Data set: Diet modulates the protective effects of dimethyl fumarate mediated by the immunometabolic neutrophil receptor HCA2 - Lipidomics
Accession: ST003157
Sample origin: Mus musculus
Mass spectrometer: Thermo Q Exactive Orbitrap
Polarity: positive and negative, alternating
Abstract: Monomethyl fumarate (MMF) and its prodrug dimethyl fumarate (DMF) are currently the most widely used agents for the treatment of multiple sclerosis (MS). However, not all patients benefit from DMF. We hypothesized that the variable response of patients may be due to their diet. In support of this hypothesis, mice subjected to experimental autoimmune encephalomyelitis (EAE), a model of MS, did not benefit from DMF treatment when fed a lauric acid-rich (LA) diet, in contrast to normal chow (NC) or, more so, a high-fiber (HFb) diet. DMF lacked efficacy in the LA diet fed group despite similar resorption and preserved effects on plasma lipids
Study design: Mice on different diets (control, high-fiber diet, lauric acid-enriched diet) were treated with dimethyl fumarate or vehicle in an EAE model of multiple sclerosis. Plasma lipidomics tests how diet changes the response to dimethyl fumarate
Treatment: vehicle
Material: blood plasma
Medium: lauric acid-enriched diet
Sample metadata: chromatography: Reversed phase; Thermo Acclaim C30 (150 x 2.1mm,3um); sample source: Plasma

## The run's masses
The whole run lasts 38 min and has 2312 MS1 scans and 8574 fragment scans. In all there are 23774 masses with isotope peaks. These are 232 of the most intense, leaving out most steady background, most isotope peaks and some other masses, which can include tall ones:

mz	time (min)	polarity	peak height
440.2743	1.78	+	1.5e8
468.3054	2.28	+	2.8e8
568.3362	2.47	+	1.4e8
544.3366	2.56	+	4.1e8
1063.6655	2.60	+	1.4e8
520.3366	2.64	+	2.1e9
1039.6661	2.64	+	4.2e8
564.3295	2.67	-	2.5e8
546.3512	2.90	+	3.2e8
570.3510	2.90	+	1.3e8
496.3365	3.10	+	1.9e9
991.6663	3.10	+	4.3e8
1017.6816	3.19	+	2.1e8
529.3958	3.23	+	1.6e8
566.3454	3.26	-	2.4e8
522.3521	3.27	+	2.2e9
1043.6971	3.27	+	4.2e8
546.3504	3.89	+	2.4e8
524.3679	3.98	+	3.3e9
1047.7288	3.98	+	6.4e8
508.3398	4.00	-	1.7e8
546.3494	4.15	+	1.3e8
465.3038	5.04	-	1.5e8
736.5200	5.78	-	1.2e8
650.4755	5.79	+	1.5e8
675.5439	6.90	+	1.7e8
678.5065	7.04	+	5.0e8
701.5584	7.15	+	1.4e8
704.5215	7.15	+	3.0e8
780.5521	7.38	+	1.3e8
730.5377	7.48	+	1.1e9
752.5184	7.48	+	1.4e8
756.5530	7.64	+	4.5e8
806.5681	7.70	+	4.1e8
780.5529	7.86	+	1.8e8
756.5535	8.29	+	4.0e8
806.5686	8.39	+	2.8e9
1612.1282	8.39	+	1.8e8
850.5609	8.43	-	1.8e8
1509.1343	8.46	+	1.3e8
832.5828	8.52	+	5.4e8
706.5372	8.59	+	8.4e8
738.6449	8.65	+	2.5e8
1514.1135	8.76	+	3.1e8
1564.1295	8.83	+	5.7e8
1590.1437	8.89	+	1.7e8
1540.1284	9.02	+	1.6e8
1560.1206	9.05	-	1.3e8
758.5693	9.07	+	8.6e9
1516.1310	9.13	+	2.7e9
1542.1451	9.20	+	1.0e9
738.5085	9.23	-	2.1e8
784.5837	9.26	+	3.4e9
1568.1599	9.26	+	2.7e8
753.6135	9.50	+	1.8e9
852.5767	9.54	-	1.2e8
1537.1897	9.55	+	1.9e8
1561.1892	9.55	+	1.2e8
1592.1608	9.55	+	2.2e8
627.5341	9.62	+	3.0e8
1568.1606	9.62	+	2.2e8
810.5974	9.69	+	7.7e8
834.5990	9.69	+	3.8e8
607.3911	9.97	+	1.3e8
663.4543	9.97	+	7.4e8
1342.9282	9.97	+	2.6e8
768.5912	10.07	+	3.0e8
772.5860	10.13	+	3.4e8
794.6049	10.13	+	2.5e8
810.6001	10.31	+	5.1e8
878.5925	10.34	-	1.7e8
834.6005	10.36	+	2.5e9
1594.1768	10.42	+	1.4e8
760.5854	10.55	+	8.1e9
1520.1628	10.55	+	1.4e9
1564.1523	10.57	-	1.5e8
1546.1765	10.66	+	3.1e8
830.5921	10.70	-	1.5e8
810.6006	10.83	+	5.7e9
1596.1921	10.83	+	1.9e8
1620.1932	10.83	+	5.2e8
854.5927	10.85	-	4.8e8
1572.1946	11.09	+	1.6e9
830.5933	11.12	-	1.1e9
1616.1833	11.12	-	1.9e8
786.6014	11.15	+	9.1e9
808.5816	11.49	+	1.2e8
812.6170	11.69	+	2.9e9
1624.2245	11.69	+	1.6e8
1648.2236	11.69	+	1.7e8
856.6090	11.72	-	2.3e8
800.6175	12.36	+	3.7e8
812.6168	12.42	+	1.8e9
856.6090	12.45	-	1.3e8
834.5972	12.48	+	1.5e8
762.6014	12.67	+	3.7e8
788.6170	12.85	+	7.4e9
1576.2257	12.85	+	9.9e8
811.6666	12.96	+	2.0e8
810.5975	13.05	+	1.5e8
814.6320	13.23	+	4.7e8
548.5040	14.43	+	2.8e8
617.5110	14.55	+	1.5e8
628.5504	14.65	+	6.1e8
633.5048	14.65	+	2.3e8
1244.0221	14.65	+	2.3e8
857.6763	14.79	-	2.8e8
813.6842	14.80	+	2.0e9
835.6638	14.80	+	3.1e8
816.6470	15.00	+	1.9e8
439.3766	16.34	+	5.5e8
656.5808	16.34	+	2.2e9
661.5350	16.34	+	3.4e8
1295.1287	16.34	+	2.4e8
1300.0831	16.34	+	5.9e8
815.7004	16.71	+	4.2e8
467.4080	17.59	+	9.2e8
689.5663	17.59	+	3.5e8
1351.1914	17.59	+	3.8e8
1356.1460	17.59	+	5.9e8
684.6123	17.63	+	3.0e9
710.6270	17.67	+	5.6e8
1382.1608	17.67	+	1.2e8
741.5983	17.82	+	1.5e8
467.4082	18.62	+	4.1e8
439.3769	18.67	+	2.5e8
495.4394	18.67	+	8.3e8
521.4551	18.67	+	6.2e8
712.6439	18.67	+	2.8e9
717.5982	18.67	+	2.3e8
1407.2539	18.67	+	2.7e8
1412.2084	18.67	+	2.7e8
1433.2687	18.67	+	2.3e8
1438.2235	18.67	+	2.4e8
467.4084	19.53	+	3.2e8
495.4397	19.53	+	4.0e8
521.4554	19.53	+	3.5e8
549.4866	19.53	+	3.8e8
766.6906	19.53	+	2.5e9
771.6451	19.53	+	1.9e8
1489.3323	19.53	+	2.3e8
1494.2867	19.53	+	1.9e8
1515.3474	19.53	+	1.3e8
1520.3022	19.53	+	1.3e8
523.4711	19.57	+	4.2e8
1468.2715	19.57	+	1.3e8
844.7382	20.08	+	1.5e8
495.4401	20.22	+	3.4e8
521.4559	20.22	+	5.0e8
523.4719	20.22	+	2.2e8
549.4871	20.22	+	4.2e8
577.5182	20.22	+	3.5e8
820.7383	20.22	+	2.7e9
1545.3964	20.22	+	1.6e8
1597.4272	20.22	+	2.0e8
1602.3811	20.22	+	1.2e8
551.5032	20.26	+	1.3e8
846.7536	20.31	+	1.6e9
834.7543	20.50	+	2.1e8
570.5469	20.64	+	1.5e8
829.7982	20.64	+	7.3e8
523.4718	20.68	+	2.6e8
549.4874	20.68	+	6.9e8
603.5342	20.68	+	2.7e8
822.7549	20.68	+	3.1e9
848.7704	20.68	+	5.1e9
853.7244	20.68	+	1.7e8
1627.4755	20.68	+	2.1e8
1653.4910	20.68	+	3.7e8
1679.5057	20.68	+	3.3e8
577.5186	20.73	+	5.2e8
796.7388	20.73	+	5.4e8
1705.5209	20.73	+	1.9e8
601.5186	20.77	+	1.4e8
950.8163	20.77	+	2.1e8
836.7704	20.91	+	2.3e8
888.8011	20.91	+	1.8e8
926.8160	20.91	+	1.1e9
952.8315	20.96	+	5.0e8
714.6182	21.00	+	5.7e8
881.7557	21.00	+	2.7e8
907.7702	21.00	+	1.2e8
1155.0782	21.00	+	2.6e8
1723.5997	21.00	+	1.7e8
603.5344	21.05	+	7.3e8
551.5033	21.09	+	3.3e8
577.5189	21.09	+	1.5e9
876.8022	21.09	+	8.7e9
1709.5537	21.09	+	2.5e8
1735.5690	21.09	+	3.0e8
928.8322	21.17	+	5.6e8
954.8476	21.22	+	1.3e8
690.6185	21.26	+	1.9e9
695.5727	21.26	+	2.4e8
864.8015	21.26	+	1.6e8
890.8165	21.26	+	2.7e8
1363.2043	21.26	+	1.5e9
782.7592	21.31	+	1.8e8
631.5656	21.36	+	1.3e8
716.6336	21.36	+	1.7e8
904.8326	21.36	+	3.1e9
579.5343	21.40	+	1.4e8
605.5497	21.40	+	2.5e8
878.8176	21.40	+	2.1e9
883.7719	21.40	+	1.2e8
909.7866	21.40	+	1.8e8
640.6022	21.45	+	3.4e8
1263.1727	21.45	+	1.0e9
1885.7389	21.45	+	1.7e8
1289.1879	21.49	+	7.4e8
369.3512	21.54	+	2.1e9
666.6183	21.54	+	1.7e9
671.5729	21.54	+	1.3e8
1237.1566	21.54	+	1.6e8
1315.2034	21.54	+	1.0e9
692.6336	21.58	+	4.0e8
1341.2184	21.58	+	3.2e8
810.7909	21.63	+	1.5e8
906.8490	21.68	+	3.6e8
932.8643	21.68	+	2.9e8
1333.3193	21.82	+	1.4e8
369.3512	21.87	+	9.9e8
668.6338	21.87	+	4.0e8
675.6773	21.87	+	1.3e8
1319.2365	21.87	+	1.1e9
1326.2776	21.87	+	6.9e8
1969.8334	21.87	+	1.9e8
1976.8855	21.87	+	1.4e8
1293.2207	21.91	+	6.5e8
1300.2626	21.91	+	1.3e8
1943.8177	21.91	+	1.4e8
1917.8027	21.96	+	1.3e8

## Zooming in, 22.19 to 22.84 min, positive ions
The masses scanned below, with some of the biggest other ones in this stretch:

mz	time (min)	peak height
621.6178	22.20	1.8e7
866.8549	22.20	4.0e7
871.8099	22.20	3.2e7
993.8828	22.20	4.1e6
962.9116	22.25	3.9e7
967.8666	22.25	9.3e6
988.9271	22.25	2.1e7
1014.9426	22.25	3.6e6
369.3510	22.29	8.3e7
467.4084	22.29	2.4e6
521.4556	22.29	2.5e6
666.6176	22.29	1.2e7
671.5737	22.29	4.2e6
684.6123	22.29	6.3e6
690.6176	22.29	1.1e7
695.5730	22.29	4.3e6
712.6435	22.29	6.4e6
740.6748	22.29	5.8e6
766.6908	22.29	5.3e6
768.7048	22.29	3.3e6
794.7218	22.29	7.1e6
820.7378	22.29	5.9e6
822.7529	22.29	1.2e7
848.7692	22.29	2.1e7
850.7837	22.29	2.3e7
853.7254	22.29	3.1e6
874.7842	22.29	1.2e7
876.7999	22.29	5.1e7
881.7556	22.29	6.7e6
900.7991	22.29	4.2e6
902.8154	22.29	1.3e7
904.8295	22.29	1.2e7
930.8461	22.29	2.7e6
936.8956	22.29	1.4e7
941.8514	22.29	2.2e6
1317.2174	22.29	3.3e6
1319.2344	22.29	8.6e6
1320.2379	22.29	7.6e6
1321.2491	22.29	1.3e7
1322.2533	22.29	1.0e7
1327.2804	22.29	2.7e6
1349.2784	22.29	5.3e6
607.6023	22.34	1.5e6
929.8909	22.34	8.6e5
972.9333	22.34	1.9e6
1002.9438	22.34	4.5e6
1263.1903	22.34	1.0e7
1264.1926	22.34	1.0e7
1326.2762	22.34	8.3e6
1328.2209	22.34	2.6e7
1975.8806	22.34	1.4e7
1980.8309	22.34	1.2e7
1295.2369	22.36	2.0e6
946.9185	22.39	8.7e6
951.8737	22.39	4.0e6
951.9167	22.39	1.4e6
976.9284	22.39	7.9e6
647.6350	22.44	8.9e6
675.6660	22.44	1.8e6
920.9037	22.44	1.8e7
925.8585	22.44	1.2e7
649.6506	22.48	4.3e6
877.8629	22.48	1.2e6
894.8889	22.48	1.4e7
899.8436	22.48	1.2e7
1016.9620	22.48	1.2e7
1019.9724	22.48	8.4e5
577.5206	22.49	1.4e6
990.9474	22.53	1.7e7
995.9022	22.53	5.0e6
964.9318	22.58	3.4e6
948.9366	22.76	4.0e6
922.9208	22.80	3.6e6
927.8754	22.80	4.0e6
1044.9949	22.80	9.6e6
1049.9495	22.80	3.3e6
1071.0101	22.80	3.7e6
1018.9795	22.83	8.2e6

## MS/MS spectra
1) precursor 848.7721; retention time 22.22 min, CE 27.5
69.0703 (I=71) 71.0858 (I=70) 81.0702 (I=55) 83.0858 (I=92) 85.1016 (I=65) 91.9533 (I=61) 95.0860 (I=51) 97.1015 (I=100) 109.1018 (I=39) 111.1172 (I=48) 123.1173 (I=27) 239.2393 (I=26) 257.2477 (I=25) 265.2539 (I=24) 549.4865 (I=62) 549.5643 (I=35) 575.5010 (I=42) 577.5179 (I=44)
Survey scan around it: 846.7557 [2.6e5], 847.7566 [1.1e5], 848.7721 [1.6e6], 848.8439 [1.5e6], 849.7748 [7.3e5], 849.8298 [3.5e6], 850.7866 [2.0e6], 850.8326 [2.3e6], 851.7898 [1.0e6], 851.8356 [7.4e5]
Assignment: [M+NH4]+ of TG 50:2, C53H98O6 (rule-based lipid annotation).
Peaks: 69.0703: C5H9+ | 71.0858: C5H11+ | 81.0702: C6H9+ | 83.0858: C6H11+ | 85.1016: C6H13+ | 95.0860: C7H11+ | 97.1015: C7H13+ | 109.1018: C8H13+ | 111.1172: C8H15+ | 123.1173: C9H15+ | 239.2393: C16H31O+ | 257.2477: C16H33O2+ | 265.2539: C18H33O+ | 549.4865: C35H65O4+ | 549.5643: C37H73O2+ | 575.5010: C37H67O4+ | 577.5179: C37H69O4+

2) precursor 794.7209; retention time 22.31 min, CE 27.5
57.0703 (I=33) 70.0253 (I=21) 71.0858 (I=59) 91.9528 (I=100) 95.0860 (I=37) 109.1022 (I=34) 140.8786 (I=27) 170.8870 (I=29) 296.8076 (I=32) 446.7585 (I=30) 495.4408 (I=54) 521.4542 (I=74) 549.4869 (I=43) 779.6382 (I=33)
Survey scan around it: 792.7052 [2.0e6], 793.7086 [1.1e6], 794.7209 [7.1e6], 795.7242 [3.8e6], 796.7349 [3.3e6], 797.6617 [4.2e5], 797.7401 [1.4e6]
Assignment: Level 3: TG 46:1 | C49H92O6 | [M+NH4]+. Only the total of carbons and double bonds is known.
Peaks: 57.0703: C4H9+ | 71.0858: C5H11+ | 95.0860: C7H11+ | 109.1022: C8H13+ | 495.4408: C31H59O4+ | 521.4542: C33H61O4+ | 549.4869: C35H65O4+

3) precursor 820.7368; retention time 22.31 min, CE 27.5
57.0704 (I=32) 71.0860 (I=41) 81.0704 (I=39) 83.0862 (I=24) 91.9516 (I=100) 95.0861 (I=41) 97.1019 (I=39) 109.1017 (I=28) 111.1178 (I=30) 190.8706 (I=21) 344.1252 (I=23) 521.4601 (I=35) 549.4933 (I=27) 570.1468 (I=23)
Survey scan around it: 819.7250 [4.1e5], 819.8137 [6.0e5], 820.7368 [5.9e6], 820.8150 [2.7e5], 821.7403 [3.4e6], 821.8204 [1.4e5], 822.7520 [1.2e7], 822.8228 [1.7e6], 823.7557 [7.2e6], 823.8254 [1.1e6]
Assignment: Tentative composition C51H98NO6+.
Peaks: 57.0704: C4H9+ | 71.0860: C5H11+ | 81.0704: C6H9+ | 83.0862: C6H11+ | 95.0861: C7H11+ | 97.1019: C7H13+ | 109.1017: C8H13+ | 111.1178: C8H15+ | 521.4601: C33H61O4+ | 549.4933: C35H65O4+

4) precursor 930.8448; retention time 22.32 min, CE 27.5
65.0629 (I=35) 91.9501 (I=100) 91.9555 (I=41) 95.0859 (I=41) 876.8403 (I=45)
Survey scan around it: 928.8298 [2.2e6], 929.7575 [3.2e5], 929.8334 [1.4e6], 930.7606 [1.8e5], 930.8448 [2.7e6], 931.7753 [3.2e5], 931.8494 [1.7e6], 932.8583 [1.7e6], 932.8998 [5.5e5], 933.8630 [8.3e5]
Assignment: Tentative composition C59H112NO6+. Some main peaks are unassigned, so the spectrum may be mixed.

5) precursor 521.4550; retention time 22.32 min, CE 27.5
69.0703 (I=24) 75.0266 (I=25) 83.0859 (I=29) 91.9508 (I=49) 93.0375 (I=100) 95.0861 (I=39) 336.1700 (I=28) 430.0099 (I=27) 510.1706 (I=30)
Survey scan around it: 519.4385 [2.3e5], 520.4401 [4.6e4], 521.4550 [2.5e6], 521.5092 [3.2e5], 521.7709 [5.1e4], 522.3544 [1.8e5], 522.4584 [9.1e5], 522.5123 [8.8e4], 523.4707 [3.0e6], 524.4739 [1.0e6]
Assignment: Fragments with one fitting formula: 95.0861 C7H11+, 83.0859 C6H11+, 69.0703 C5H9+.

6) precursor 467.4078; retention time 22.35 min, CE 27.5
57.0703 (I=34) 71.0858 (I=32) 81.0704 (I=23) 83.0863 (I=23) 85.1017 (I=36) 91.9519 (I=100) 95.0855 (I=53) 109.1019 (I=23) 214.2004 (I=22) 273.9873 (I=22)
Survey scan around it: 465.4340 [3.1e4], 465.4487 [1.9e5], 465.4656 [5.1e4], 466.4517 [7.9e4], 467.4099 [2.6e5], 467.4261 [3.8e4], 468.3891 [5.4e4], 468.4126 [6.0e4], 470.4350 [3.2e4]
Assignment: Tentative composition C29H55O4+. Likely class: Glycerolipids.
Peaks: 57.0703: C4H9+ | 71.0858: C5H11+ | 81.0704: C6H9+ | 83.0863: C6H11+ | 85.1017: C6H13+ | 95.0855: C7H11+ | 109.1019: C8H13+

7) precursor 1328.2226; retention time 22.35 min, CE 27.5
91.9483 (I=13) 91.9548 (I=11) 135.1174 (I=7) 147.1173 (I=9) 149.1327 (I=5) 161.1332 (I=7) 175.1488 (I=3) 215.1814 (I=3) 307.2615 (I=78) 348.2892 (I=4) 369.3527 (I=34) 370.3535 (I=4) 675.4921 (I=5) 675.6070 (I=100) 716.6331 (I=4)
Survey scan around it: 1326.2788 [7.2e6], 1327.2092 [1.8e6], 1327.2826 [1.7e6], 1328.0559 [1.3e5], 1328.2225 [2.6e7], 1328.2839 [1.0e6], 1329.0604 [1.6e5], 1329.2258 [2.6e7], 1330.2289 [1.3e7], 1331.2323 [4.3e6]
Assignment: Tentative composition C90H160NaO4+. Some main peaks are unassigned, so the spectrum may be mixed.

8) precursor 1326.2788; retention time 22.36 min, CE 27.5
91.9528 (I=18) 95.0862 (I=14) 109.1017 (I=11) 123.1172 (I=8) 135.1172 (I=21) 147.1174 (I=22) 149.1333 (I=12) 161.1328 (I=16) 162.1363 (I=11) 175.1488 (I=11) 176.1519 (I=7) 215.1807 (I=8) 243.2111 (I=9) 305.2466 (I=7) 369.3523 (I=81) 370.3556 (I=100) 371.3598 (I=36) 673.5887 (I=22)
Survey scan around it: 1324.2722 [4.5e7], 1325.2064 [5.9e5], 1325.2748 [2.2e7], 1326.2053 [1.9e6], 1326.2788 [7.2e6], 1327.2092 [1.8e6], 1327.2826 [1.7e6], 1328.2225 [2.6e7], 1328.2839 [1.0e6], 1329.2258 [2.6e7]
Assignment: Fragments with one fitting formula: 161.1328 C12H17+, 149.1333 C11H17+, 147.1174 C11H15+, 135.1172 C10H15+, 123.1172 C9H15+, 109.1017 C8H13+, 95.0862 C7H11+.

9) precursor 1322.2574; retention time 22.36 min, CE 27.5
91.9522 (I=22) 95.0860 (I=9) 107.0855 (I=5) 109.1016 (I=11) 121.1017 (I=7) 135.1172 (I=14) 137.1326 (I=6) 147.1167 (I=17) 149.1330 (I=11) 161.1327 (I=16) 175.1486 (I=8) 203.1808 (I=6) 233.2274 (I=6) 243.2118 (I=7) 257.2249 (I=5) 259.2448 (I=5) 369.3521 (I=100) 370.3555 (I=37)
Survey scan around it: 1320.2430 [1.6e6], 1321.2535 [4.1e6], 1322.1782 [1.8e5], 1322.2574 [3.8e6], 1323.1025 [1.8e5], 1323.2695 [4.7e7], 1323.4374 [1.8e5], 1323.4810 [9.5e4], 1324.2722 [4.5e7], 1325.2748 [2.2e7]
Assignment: Fragments with one fitting formula: 161.1327 C12H17+, 149.1330 C11H17+, 137.1326 C10H17+, 135.1172 C10H15+, 121.1017 C9H13+, 109.1016 C8H13+, 95.0860 C7H11+.

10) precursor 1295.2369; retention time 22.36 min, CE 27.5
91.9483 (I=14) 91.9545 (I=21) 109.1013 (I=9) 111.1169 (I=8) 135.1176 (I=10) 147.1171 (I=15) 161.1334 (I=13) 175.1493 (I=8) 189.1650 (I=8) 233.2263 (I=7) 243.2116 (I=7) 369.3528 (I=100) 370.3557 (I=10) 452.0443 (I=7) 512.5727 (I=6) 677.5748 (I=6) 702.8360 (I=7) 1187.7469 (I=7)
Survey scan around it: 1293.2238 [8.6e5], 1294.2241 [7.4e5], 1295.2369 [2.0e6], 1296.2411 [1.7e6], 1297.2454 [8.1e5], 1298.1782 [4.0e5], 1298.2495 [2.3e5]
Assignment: [2M+NH4]+ of C44H78O2; probably CCCCCCCCCCCCCCCCC(=O)OC1CCC2(C)C(=CCC3C2CCC2(C)C(C(C)CCCC(C)C)CCC32)C1 or a near isomer. Another ion of the same compound would help confirm this.
Peaks: 109.1013: C8H13+ | 111.1169: C8H15+ | 135.1176: C10H15+ | 147.1171: C11H15+ | 161.1334: C12H17+ | 175.1493: C13H19+ | 189.1650: C14H21+ | 233.2263: C17H29+ | 243.2116: C18H27+ | 369.3528: C27H45+

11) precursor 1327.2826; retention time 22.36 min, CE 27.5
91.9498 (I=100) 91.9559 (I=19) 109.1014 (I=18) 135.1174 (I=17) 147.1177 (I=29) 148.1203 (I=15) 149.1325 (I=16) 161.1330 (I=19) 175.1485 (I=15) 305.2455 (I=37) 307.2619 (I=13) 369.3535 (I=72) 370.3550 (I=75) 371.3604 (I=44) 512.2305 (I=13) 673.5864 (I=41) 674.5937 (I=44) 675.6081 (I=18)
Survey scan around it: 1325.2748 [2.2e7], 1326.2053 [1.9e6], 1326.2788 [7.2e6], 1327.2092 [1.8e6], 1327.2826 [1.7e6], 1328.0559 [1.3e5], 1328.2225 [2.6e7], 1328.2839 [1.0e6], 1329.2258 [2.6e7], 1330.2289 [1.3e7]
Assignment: Fragments with one fitting formula: 161.1330 C12H17+, 147.1177 C11H15+, 135.1174 C10H15+, 109.1014 C8H13+. The spectrum may be mixed.

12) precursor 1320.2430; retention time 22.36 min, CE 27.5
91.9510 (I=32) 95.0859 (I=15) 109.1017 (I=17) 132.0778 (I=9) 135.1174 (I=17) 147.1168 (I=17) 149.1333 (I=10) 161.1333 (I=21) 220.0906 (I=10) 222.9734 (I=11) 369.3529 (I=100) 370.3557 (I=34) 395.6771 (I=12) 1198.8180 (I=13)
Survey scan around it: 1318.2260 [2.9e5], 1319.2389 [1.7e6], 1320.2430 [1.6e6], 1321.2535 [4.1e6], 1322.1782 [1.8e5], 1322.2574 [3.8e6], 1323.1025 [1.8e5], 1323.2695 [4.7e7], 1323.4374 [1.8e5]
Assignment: Fragments with one fitting formula: 161.1333 C12H17+, 149.1333 C11H17+, 135.1174 C10H15+, 109.1017 C8H13+, 95.0859 C7H11+.

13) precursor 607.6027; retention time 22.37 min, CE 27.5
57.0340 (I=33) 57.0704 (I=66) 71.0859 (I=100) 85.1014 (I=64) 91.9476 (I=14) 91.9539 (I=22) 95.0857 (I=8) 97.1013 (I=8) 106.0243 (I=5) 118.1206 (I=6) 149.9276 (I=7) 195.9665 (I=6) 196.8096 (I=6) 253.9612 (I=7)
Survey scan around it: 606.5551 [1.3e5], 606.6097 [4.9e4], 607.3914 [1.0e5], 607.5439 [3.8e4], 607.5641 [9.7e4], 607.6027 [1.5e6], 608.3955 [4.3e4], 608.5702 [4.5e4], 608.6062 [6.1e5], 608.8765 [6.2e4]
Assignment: Formula candidates: C40H79O3+, score 0.77. Top candidate: [M+H]+ of C40H78O3. Under C40H79O3+: fragments: 97.1013 C7H13+, 95.0857 C7H11+, 85.1014 C6H13+, 71.0859 C5H11+, 57.0704 C4H9+, 57.0340 C3H5O+.

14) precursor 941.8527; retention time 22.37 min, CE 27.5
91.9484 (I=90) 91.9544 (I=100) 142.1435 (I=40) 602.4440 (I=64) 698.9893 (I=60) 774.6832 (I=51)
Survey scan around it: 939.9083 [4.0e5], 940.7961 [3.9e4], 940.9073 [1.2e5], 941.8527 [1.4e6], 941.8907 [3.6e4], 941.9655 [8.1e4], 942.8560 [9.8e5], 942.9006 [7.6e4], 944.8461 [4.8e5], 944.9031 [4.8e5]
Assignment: Tentative composition C59H114NaO6+. Another ion of the same compound would help confirm this. Some main peaks are unassigned, so the spectrum may be mixed.

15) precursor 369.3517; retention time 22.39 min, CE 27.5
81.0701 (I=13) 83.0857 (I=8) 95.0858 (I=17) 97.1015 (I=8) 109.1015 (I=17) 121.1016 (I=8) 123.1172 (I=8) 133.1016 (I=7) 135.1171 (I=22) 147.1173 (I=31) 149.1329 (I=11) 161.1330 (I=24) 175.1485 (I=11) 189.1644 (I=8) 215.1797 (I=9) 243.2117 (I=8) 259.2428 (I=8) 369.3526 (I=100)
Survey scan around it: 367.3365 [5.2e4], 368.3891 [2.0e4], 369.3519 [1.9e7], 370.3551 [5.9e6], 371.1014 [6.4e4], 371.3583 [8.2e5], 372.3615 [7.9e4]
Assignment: Ion formula C27H45+; adduct and structure open.
Peaks: 81.0701: C6H9+ | 83.0857: C6H11+ | 95.0858: C7H11+ | 97.1015: C7H13+ | 109.1015: C8H13+ | 121.1016: C9H13+ | 123.1172: C9H15+ | 133.1016: C10H13+ | 135.1171: C10H15+ | 147.1173: C11H15+ | 149.1329: C11H17+ | 161.1330: C12H17+ | 175.1485: C13H19+ | 189.1644: C14H21+ | 215.1797: C16H23+ | 243.2117: C18H27+ | 259.2428: C19H31+ | 369.3526: precursor

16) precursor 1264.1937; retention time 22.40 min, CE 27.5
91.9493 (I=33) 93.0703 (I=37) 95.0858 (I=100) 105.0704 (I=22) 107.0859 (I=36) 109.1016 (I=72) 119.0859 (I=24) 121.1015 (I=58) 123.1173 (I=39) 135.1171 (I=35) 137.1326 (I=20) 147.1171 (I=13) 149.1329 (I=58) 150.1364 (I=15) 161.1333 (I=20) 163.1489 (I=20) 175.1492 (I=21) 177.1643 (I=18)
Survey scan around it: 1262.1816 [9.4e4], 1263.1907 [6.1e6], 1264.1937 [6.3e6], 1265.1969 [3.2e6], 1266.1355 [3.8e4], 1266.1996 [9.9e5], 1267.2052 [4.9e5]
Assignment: Fragments with one fitting formula: 163.1489 C12H19+, 161.1333 C12H17+, 149.1329 C11H17+, 147.1171 C11H15+, 137.1326 C10H17+, 135.1171 C10H15+, 123.1173 C9H15+, 121.1015 C9H13+, 119.0859 C9H11+, 109.1016 C8H13+, 107.0859 C8H11+, 105.0704 C8H9+, 95.0858 C7H11+, 93.0703 C7H9+.

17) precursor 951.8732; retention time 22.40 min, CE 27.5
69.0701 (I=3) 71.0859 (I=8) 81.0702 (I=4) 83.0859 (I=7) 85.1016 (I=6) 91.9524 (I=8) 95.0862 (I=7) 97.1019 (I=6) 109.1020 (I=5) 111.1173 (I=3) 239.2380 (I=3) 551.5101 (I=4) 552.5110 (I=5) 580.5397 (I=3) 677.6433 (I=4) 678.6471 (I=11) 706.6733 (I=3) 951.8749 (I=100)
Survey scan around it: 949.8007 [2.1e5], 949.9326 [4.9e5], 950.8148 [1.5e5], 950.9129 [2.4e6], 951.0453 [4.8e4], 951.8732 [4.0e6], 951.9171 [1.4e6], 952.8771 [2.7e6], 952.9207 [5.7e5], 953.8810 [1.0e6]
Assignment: Fragments with one fitting formula: 111.1173 C8H15+, 109.1020 C8H13+, 97.1019 C7H13+, 95.0862 C7H11+, 85.1016 C6H13+, 83.0859 C6H11+, 81.0702 C6H9+, 71.0859 C5H11+, 69.0701 C5H9+.

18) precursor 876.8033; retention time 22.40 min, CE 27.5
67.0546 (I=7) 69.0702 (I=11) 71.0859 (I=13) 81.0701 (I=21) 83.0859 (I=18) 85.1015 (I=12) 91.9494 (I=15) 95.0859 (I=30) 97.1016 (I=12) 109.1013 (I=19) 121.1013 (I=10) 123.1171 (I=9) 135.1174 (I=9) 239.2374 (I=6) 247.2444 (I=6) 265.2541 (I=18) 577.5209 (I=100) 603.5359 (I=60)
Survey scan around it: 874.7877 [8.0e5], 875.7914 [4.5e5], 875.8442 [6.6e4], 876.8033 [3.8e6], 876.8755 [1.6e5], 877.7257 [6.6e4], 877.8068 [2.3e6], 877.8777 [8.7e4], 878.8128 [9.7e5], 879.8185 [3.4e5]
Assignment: Lipid: TG 52:2 (C55H102O6, [M+NH4]+). Sum composition; the individual chains are not resolved.
Peaks: 67.0546: C5H7+ | 69.0702: C5H9+ | 71.0859: C5H11+ | 81.0701: C6H9+ | 83.0859: C6H11+ | 85.1015: C6H13+ | 95.0859: C7H11+ | 97.1016: C7H13+ | 109.1013: C8H13+ | 121.1013: C9H13+ | 123.1171: C9H15+ | 135.1174: C10H15+ | 239.2374: C16H31O+ | 247.2444: C18H31+ | 265.2541: C18H33O+ | 577.5209: C37H69O4+ | 603.5359: C39H71O4+

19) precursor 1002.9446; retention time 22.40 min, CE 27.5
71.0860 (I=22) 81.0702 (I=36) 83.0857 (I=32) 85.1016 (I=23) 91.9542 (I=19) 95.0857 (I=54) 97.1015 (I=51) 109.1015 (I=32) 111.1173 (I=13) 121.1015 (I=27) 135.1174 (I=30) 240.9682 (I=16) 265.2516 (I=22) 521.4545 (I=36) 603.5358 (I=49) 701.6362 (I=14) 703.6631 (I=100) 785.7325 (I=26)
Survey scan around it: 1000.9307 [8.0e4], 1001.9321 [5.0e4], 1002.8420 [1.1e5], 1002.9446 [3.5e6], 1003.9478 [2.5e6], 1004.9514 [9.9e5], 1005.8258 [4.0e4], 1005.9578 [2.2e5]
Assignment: Ion formula C64H124NO6+; adduct and structure open.
Peaks: 71.0860: C5H11+ | 81.0702: C6H9+ | 83.0857: C6H11+ | 85.1016: C6H13+ | 95.0857: C7H11+ | 97.1015: C7H13+ | 109.1015: C8H13+ | 111.1173: C8H15+ | 121.1015: C9H13+ | 135.1174: C10H15+ | 265.2516: C18H33O+ | 603.5358: C39H71O4+ | 703.6631: C46H87O4+

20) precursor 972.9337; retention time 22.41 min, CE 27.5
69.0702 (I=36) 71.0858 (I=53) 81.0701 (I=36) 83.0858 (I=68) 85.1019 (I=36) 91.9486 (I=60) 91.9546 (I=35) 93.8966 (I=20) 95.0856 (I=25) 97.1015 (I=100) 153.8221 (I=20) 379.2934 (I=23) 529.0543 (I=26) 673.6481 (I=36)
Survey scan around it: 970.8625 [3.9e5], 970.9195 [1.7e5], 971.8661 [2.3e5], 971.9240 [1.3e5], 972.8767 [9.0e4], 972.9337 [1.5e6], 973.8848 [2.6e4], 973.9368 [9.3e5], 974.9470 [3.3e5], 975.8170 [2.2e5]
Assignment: Tentative composition C63H122NO5+. Another ion of the same compound would help confirm this.
Peaks: 69.0702: C5H9+ | 71.0858: C5H11+ | 81.0701: C6H9+ | 83.0858: C6H11+ | 85.1019: C6H13+ | 95.0856: C7H11+ | 97.1015: C7H13+ | 673.6481: C45H85O3+

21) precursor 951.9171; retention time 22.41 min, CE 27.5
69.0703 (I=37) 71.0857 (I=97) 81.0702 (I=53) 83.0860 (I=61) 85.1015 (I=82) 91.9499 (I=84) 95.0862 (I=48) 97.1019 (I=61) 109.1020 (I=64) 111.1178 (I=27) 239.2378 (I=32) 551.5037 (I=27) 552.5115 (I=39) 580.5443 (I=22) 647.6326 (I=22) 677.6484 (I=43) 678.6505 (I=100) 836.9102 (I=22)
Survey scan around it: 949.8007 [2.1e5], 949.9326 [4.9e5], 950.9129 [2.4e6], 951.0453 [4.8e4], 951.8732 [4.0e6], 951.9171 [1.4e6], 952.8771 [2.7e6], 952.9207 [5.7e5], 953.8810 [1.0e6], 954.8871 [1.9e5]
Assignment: Tentative composition C60H120NO6+. The spectrum may be mixed.

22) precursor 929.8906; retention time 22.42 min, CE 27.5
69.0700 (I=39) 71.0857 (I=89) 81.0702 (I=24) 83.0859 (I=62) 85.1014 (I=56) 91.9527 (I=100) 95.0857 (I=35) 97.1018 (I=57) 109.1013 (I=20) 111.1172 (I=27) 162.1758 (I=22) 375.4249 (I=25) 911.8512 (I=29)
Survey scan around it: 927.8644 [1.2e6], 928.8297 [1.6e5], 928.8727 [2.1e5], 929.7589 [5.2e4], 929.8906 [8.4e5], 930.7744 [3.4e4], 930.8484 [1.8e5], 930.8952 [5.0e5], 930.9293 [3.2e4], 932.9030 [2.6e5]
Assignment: Fragments with one fitting formula: 111.1172 C8H15+, 109.1013 C8H13+, 97.1018 C7H13+, 95.0857 C7H11+, 85.1014 C6H13+, 83.0859 C6H11+, 81.0702 C6H9+, 71.0857 C5H11+, 69.0700 C5H9+.

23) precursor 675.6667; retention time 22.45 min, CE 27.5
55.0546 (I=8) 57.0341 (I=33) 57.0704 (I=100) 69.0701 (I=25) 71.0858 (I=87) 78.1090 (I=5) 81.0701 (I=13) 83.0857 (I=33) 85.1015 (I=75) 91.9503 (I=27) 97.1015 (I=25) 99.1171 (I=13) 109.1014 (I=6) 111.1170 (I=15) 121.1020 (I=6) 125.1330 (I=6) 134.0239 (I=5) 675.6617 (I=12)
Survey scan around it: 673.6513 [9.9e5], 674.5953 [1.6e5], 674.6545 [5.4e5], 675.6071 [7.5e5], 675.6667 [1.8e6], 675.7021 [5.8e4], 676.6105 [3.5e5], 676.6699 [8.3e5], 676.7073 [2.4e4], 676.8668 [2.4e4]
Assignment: Formula candidates: C45H87O3+, score 0.78. Top candidate: [M+H]+ of C45H86O3. Under C45H87O3+: assigned product ions: 125.1330 C9H17+, 121.1020 C9H13+, 111.1170 C8H15+, 109.1014 C8H13+, 99.1171 C7H15+, 97.1015 C7H13+, 85.1015 C6H13+, 83.0857 C6H11+, 81.0701 C6H9+, 71.0858 C5H11+, 69.0701 C5H9+, 57.0704 C4H9+, 57.0341 C3H5O+, 55.0546 C4H7+.

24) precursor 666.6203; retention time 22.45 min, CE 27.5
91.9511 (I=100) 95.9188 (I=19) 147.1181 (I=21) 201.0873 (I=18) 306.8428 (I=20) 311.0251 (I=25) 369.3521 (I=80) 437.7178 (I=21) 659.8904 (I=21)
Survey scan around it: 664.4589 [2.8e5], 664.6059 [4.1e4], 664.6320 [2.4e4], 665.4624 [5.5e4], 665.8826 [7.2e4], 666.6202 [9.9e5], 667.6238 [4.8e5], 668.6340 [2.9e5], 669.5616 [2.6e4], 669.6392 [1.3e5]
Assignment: CE 18:2, C45H76O2, [M+NH4]+; cholesteryl ester by its class-specific fragments.
Peaks: 147.1181: C11H15+ | 369.3521: C27H45+

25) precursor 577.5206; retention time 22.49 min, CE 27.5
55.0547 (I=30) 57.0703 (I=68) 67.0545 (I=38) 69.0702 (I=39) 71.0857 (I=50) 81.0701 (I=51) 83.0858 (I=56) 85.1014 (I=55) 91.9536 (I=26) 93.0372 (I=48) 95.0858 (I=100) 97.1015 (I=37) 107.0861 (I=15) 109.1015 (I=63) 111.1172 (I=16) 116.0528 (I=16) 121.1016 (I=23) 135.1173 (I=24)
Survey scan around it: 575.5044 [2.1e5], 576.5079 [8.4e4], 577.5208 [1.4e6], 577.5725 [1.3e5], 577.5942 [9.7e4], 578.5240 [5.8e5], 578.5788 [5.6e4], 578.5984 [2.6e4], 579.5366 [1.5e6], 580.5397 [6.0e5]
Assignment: Ion formula C37H69O4+; adduct and structure open.
Peaks: 55.0547: C4H7+ | 57.0703: C4H9+ | 67.0545: C5H7+ | 69.0702: C5H9+ | 71.0857: C5H11+ | 81.0701: C6H9+ | 83.0858: C6H11+ | 85.1014: C6H13+ | 95.0858: C7H11+ | 97.1015: C7H13+ | 107.0861: C8H11+ | 109.1015: C8H13+ | 111.1172: C8H15+ | 121.1016: C9H13+ | 135.1173: C10H15+

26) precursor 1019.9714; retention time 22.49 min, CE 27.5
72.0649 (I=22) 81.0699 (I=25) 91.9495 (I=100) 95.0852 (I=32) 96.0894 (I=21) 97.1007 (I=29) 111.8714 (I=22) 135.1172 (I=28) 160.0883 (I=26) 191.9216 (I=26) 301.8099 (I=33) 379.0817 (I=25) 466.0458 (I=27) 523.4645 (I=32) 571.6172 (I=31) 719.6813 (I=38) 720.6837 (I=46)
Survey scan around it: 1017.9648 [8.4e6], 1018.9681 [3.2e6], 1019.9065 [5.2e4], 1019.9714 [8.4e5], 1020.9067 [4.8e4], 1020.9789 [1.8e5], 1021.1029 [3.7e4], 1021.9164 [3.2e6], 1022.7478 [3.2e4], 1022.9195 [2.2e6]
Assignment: Ion formula C64H127N2O6+; adduct and structure open. Another ion of the same compound would help confirm this.

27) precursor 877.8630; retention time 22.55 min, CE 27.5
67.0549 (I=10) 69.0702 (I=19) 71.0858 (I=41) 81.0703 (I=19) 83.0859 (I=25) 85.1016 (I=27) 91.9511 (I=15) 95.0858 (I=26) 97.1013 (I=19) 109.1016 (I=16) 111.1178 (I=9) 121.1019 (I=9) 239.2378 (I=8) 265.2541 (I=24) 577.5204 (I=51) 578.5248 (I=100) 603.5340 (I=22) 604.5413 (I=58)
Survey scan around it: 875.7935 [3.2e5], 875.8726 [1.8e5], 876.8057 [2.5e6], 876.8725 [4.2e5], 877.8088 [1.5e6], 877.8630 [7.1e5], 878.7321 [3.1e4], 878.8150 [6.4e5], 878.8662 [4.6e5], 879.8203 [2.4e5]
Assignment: Fragments with one fitting formula: 121.1019 C9H13+, 111.1178 C8H15+, 109.1016 C8H13+, 97.1013 C7H13+, 95.0858 C7H11+, 85.1016 C6H13+, 83.0859 C6H11+, 81.0703 C6H9+, 71.0858 C5H11+, 69.0702 C5H9+, 67.0549 C5H7+. The spectrum may be mixed.

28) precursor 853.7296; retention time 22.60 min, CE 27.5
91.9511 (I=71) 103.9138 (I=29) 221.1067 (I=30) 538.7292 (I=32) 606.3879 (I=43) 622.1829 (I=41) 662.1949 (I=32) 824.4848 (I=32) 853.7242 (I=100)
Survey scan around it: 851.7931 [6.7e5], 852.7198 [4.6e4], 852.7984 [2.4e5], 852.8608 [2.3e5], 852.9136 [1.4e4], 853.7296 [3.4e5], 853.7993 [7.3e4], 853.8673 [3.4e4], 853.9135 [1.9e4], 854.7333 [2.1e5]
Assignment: This mass peaks at the same time as that of scan 1, and the two masses fit one molecule, C53H98O6, as [M+NH4]+ there and [M+Na]+ here. That would make the ion C53H98NaO6+.

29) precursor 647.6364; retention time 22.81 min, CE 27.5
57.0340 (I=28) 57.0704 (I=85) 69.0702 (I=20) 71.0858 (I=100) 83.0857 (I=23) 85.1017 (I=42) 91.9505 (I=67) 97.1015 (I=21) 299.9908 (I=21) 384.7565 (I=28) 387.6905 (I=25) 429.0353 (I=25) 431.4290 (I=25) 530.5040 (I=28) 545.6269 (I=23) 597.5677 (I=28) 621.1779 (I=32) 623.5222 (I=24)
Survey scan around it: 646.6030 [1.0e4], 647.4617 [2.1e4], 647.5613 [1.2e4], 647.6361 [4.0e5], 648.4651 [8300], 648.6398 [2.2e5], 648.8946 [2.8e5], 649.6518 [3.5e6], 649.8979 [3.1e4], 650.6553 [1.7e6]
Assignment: Fragments with one fitting formula: 97.1015 C7H13+, 85.1017 C6H13+, 83.0857 C6H11+, 71.0858 C5H11+, 69.0702 C5H9+, 57.0704 C4H9+, 57.0340 C3H5O+.

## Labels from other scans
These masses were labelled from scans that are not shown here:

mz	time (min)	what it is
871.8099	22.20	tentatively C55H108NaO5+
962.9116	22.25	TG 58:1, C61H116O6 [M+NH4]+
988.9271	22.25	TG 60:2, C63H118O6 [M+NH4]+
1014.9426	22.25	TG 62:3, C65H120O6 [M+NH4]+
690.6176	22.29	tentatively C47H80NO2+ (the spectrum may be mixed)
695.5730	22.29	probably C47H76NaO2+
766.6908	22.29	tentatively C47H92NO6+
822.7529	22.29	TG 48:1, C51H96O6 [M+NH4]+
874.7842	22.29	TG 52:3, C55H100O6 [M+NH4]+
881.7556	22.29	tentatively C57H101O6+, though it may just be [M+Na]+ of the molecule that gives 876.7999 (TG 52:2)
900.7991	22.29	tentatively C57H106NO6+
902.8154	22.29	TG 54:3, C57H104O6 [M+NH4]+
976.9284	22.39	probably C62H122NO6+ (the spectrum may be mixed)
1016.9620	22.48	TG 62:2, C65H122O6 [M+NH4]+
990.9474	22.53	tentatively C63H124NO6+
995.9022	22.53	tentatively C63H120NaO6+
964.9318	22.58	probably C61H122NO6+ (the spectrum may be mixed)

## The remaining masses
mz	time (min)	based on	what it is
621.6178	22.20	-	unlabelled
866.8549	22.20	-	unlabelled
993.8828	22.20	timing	probably [M+Na]+ of the molecule that gives 988.9271 (TG 60:2)
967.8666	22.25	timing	probably [M+Na]+ of the molecule that gives 962.9116 (TG 58:1)
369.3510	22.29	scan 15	C27H45+
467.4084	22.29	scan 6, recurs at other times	tentatively C29H55O4+ (perhaps background, or a peak's tail)
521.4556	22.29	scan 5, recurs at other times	unlabelled (perhaps background, or a peak's tail)
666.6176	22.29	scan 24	CE 18:2, C45H76O2 [M+NH4]+
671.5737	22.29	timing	probably [M+Na]+ of the molecule that gives 666.6176 (CE 18:2)
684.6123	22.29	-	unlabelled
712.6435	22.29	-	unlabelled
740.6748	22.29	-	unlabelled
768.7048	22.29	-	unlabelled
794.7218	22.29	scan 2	TG 46:1, C49H92O6 [M+NH4]+
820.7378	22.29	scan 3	tentatively C51H98NO6+
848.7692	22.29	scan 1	TG 50:2, C53H98O6 [M+NH4]+
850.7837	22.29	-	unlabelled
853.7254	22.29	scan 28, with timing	probably [M+Na]+ of the molecule that gives 848.7692 (TG 50:2)
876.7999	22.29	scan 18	TG 52:2, C55H102O6 [M+NH4]+
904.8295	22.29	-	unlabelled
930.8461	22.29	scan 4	tentatively C59H112NO6+ (the spectrum may be mixed)
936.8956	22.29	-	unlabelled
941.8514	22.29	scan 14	tentatively C59H114NaO6+ (the spectrum may be mixed)
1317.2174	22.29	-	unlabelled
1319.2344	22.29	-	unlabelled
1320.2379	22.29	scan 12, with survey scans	probably an isotope peak of 1319.2344
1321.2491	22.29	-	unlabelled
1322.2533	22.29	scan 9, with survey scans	probably an isotope peak of 1321.2491
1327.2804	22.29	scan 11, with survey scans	probably an isotope peak of 1323.2667
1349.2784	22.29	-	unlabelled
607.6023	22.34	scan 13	unlabelled
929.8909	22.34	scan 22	unlabelled
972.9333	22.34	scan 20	tentatively C63H122NO5+
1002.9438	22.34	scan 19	C64H124NO6+
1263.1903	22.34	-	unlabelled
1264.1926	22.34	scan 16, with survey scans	probably an isotope peak of 1263.1903
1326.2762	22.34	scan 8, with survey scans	probably an isotope peak of 1323.2667
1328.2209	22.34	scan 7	tentatively C90H160NaO4+ (the spectrum may be mixed)
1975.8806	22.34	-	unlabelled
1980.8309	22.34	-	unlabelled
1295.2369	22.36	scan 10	likely CCCCCCCCCCCCCCCCC(=O)OC1CCC2(C)C(=CCC3C2CCC2(C)C(C(C)CCCC(C)C)CCC32)C1 or an isomer, C44H78O2 [2M+NH4]+, often an added standard
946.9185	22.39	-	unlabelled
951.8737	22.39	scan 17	unlabelled
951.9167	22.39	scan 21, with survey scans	probably an isotope peak of 950.9119
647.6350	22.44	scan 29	unlabelled
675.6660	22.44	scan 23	unlabelled
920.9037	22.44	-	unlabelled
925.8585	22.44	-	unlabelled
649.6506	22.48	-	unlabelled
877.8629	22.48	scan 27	unlabelled
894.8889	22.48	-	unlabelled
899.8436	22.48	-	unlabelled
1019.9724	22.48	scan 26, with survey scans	probably an isotope peak of 1016.9620, and not the ion that its scan alone suggests
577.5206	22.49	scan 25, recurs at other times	C37H69O4+ (perhaps background, or a peak's tail)
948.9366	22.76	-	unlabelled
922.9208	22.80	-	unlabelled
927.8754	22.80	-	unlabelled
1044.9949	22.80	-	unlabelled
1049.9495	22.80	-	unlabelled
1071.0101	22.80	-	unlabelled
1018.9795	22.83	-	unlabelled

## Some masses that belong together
- At 22.25 min, 2 masses probably come from one molecule, TG 58:1 (C61H116O6): 962.9116 [M+NH4]+ and 967.8666 [M+Na]+.
- At 22.25 min, 2 masses probably come from one molecule, TG 60:2 (C63H118O6): 988.9271 [M+NH4]+ and 993.8828 [M+Na]+.
- At 22.29 min, 2 masses probably come from one molecule, TG 50:2 (C53H98O6): 848.7692 [M+NH4]+ and 853.7254 [M+Na]+.
- At 22.29 min, 2 masses probably come from one molecule, CE 18:2 (C45H76O2): 666.6176 [M+NH4]+ and 671.5737 [M+Na]+.